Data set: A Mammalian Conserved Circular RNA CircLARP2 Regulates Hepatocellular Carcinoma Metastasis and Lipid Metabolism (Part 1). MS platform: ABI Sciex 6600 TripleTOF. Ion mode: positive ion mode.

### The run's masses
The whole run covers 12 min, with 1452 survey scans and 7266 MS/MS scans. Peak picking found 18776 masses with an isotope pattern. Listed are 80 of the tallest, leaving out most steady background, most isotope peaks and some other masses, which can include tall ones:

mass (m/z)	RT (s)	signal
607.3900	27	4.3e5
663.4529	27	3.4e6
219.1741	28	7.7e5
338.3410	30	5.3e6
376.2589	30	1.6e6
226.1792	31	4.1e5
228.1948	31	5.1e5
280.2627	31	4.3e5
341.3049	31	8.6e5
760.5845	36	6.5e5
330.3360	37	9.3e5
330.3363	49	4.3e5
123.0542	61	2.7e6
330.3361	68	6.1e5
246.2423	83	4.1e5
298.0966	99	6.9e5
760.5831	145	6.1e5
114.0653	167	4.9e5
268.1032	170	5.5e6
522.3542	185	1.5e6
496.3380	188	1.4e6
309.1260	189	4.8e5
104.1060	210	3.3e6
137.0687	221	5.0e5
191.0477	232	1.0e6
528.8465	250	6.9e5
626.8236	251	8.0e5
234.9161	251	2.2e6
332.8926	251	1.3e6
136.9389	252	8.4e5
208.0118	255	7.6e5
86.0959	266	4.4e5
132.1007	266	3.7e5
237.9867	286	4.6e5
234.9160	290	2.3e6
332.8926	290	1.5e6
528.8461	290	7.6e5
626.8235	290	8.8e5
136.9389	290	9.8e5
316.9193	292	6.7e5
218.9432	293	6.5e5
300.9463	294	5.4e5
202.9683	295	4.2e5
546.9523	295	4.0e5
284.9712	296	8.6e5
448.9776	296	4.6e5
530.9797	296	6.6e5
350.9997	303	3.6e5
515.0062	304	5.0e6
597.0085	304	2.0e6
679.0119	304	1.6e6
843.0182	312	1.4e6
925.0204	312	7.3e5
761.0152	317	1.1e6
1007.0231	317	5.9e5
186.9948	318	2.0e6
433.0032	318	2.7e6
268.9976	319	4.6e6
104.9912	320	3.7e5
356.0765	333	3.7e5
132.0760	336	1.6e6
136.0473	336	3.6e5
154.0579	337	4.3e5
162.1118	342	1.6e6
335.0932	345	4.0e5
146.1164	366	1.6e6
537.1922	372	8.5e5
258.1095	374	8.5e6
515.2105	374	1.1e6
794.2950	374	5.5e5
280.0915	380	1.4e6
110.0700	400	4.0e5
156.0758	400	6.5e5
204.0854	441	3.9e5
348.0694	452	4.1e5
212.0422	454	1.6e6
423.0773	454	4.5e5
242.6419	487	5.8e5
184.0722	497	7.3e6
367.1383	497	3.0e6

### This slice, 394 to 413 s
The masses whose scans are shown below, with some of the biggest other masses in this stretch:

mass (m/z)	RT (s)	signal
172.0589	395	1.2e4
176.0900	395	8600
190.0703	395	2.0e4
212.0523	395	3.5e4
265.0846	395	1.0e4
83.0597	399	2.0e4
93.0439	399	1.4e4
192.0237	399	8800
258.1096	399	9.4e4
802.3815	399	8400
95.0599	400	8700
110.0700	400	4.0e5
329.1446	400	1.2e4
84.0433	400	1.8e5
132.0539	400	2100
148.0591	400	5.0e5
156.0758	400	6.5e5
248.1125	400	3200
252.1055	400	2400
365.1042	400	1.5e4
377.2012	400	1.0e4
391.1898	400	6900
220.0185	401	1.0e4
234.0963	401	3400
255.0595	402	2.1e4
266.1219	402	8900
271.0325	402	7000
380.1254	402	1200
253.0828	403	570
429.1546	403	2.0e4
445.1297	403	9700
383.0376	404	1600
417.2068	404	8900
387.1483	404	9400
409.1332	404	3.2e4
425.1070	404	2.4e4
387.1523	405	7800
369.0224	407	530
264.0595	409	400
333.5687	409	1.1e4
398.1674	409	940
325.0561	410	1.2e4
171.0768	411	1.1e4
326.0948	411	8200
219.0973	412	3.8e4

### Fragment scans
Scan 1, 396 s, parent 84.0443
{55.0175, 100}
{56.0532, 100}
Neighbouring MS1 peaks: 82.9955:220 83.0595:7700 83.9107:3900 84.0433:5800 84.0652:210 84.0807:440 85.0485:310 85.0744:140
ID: Ion formula probably C4H6NO+. This scan alone may not settle the call. Confidence 0.76.
Annotated peaks:
m/z 55.0175 C3H3O+ loss of CH3N

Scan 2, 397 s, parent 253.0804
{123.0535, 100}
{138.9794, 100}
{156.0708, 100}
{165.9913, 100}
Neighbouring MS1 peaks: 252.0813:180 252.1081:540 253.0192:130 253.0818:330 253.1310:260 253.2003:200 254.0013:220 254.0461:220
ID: Ion formula probably C9H14N2NaO5+. This ion alone may not settle the call. Some main peaks are unassigned, so the spectrum may be mixed. The spectrum may be mixed.

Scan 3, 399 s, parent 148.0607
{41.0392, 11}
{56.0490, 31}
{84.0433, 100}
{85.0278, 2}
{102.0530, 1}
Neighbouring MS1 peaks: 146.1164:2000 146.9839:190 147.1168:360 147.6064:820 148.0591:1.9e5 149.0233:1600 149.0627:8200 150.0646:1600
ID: Neutral formula C5H9NO4 ([M+H]+); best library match glutamic acid, SMILES NC(CCC(=O)O)C(=O)O. Class: Organic acids and derivatives / Carboxylic acids and derivatives.
Annotated peaks:
m/z 85.0278 C4H5O2+ loss of CH5NO2
m/z 84.0433 C4H6NO+ loss of CH2O2 + H2O
m/z 56.0490 C3H6N+ loss of C2H4O4
m/z 41.0392 C3H5+ loss of C2H5NO4

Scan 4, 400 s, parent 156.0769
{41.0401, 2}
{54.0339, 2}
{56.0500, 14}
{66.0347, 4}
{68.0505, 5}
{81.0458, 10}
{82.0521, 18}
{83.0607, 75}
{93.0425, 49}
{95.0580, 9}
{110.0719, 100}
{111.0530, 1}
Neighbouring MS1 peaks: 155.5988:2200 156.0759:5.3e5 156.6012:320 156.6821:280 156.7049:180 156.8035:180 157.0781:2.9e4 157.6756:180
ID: [M+H]+, C6H9N3O2, NC(Cc1cnc[nH]1)C(=O)O, histidine [level 2]. Compound class: Organic acids and derivatives / Carboxylic acids and derivatives.
Annotated peaks:
m/z 110.0719 C5H8N3+ histidine immonium
m/z 83.0607 C4H7N2+ (*Cc1cnc[nH]1)
m/z 81.0458 C4H5N2+ (*Cc1cnc[nH]1)
m/z 68.0505 C4H6N+ loss of C2H4N2O2
m/z 56.0500 C3H6N+ loss of C3H4N2O2

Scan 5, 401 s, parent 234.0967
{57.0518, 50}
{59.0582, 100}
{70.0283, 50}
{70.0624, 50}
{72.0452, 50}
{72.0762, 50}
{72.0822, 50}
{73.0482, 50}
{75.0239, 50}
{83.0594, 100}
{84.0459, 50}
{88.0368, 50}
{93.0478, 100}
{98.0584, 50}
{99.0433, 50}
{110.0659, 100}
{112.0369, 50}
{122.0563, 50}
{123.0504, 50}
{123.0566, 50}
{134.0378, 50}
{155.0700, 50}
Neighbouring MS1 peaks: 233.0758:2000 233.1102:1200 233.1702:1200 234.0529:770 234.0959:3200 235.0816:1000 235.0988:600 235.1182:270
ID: Ion formula probably C9H16NO6+. This ion alone may not settle the call.

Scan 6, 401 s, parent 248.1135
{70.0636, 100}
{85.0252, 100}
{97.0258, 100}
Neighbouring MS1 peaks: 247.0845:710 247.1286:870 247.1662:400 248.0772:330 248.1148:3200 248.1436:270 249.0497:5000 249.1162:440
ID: Composition C10H18NO6+; not identified further. This scan alone may not settle the call. Some main peaks are unassigned, so the spectrum may be mixed.

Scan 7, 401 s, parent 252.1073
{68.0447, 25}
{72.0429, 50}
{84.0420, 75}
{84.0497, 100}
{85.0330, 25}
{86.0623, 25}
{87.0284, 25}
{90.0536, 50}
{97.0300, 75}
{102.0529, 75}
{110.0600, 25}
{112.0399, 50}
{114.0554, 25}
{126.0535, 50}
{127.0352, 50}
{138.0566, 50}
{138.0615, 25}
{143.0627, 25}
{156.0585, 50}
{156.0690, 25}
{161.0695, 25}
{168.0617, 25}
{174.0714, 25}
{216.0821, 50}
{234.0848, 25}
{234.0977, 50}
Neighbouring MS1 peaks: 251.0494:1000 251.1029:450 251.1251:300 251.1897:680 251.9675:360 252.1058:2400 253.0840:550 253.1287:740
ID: Ion formula probably C9H18NO7+. Some main peaks are unassigned, so the spectrum may be mixed.

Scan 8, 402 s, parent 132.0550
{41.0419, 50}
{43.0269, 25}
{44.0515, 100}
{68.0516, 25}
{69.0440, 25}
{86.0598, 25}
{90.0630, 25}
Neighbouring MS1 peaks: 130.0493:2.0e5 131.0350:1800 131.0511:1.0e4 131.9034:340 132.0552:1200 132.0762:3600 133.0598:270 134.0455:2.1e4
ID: No formula scored well. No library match. The spectrum may be mixed.

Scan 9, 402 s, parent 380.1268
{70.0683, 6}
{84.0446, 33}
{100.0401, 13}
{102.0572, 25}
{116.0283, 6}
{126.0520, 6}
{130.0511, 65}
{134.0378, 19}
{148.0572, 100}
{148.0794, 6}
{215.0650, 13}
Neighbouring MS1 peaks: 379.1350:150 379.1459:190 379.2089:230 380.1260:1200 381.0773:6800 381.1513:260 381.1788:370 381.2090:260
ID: Low-mass fragments fit 100.0401 C4H6NO2+, 84.0446 C4H6NO+. Commonly read as 84.0446 (glutamate or glutamine fragment), though other structures fit. No formula scored well. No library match.

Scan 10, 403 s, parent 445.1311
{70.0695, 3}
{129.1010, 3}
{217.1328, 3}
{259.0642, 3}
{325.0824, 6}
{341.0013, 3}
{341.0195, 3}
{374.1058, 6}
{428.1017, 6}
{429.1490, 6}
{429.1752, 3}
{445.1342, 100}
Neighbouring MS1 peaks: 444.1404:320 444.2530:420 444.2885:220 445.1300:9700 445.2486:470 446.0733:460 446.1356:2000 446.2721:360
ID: Ion formula probably C15H26KN4O9+. This ion alone may not settle the call.

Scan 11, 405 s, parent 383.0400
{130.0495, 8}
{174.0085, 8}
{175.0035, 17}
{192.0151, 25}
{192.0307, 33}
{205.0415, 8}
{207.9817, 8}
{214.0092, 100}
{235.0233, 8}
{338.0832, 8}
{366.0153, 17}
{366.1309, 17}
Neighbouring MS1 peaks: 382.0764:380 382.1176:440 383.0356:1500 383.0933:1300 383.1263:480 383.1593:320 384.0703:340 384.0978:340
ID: Precursor loses NH3 to 366.0153. Candidate ion formulas, none certain: C15H12N4NaO5S+ 0.11. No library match.

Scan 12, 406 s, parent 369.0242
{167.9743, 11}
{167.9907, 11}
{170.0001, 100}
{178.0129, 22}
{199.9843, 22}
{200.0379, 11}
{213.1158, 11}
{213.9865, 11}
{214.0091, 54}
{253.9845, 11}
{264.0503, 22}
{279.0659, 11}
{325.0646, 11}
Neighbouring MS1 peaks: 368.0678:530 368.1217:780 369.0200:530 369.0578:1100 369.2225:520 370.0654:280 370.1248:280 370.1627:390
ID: No formula scored well. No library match.

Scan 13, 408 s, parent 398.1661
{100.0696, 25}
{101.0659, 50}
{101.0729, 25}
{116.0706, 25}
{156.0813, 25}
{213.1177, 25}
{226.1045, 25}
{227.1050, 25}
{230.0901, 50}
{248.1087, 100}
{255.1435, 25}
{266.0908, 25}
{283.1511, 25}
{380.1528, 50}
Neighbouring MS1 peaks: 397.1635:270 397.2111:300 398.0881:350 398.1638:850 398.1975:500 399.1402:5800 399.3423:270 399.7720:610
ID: Low-mass fragments fit 156.0813 C11H10N+, 116.0706 C5H10NO2+. No formula scored well. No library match. The spectrum may be mixed.

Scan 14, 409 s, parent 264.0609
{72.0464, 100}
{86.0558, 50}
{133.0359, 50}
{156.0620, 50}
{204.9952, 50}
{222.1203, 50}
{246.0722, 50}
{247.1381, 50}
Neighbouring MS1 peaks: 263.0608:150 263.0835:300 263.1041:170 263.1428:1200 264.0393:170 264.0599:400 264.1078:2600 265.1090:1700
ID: Ion formula probably C9H11N3NaO5+. This ion alone may not settle the call. Some main peaks are unassigned, so the spectrum may be mixed. The spectrum may be mixed.

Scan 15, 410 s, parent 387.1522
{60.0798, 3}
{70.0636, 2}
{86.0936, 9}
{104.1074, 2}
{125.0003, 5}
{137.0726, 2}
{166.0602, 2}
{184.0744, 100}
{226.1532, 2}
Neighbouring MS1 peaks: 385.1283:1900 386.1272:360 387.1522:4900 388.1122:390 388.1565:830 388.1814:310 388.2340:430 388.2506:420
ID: Composition C13H28N2O9P+; not identified further. Confidence 0.98.
Possible structures for C13H27N2O9P [M+H]+ (probability):
CC(=O)NC1C(OP(=O)([O-])OCC[N+](C)(C)C)OC(CO)C(O)C1O (in silico), p=11%
none of these, p=89%
Annotated peaks:
m/z 125.0003 C2H6O4P+

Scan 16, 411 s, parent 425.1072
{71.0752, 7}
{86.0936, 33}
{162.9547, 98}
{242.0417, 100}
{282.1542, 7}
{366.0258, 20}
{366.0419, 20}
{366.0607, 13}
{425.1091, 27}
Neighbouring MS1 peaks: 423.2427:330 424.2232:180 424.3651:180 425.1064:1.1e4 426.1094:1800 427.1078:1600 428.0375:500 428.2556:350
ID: Elutes with scan 15, and the two masses fit one molecule, C13H27N2O9P, as [M+H]+ there and [M+K]+ here. So this ion is probably C13H27KN2O9P+.

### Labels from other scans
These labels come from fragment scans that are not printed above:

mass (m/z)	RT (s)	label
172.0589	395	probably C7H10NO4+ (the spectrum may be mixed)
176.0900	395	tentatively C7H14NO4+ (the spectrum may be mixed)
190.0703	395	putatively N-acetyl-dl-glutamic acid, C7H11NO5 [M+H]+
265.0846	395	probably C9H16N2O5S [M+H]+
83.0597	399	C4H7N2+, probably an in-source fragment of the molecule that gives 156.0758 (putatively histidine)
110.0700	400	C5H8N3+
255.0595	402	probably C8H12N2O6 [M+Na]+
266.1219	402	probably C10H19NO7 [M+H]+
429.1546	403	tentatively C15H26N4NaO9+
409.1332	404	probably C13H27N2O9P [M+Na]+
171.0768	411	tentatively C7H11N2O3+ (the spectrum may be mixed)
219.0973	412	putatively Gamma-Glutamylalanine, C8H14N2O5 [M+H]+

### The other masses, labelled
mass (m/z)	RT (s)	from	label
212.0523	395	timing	probably [M+Na]+ of the molecule that gives 190.0703 (putatively N-acetyl-dl-glutamic acid)
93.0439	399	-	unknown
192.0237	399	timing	probably [M+2Na-H]+ of the molecule that gives 148.0591 (putatively glutamic acid)
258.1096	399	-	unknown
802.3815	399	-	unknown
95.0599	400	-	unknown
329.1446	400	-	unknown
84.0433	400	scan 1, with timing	C4H6NO+, probably an in-source fragment of the molecule that gives 148.0591 (putatively glutamic acid)
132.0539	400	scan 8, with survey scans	probably an isotope peak of 130.0493
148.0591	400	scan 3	putatively glutamic acid, C5H9NO4 [M+H]+
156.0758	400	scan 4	putatively histidine, C6H9N3O2 [M+H]+
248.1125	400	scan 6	probably C10H18NO6+ (the spectrum may be mixed)
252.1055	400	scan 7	tentatively C9H18NO7+ (the spectrum may be mixed)
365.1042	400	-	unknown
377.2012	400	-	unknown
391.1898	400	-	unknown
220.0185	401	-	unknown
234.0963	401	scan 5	tentatively C9H16NO6+
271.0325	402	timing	probably [M+K]+ of the molecule that gives 255.0595 (C8H12N2O6)
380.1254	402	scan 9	unknown
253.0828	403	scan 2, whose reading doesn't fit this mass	unknown
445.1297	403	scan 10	tentatively C15H26KN4O9+
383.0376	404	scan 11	unknown
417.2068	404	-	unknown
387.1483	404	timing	probably [M+H]+ of the molecule that gives 409.1332 (C13H27N2O9P)
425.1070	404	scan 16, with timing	probably [M+K]+ of the molecule that gives 409.1332 (C13H27N2O9P)
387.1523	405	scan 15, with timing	probably [M+H]+ of the molecule that gives 409.1332 (C13H27N2O9P)
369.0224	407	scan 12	unknown
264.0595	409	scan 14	tentatively C9H11N3NaO5+ (the spectrum may be mixed)
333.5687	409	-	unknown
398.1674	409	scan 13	unknown
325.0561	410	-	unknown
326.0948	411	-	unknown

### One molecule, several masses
- At 395 s, 2 masses probably come from one molecule, putatively N-acetyl-dl-glutamic acid (C7H11NO5): 190.0703 [M+H]+ and 212.0523 [M+Na]+.
- At 400 s, 2 masses probably come from one molecule, putatively histidine (C6H9N3O2): 156.0758 [M+H]+ and 83.0597 fragment.
- At 400 s, 3 masses probably come from one molecule, putatively glutamic acid (C5H9NO4): 148.0591 [M+H]+, 192.0237 [M+2Na-H]+ and 84.0433 fragment.
- At 402 s, 2 masses probably come from one molecule, C8H12N2O6: 255.0595 [M+Na]+ and 271.0325 [M+K]+.
- At 404 s, 4 masses probably come from one molecule, C13H27N2O9P: 409.1332 [M+Na]+, 387.1483 [M+H]+, 387.1523 [M+H]+ and 425.1070 [M+K]+.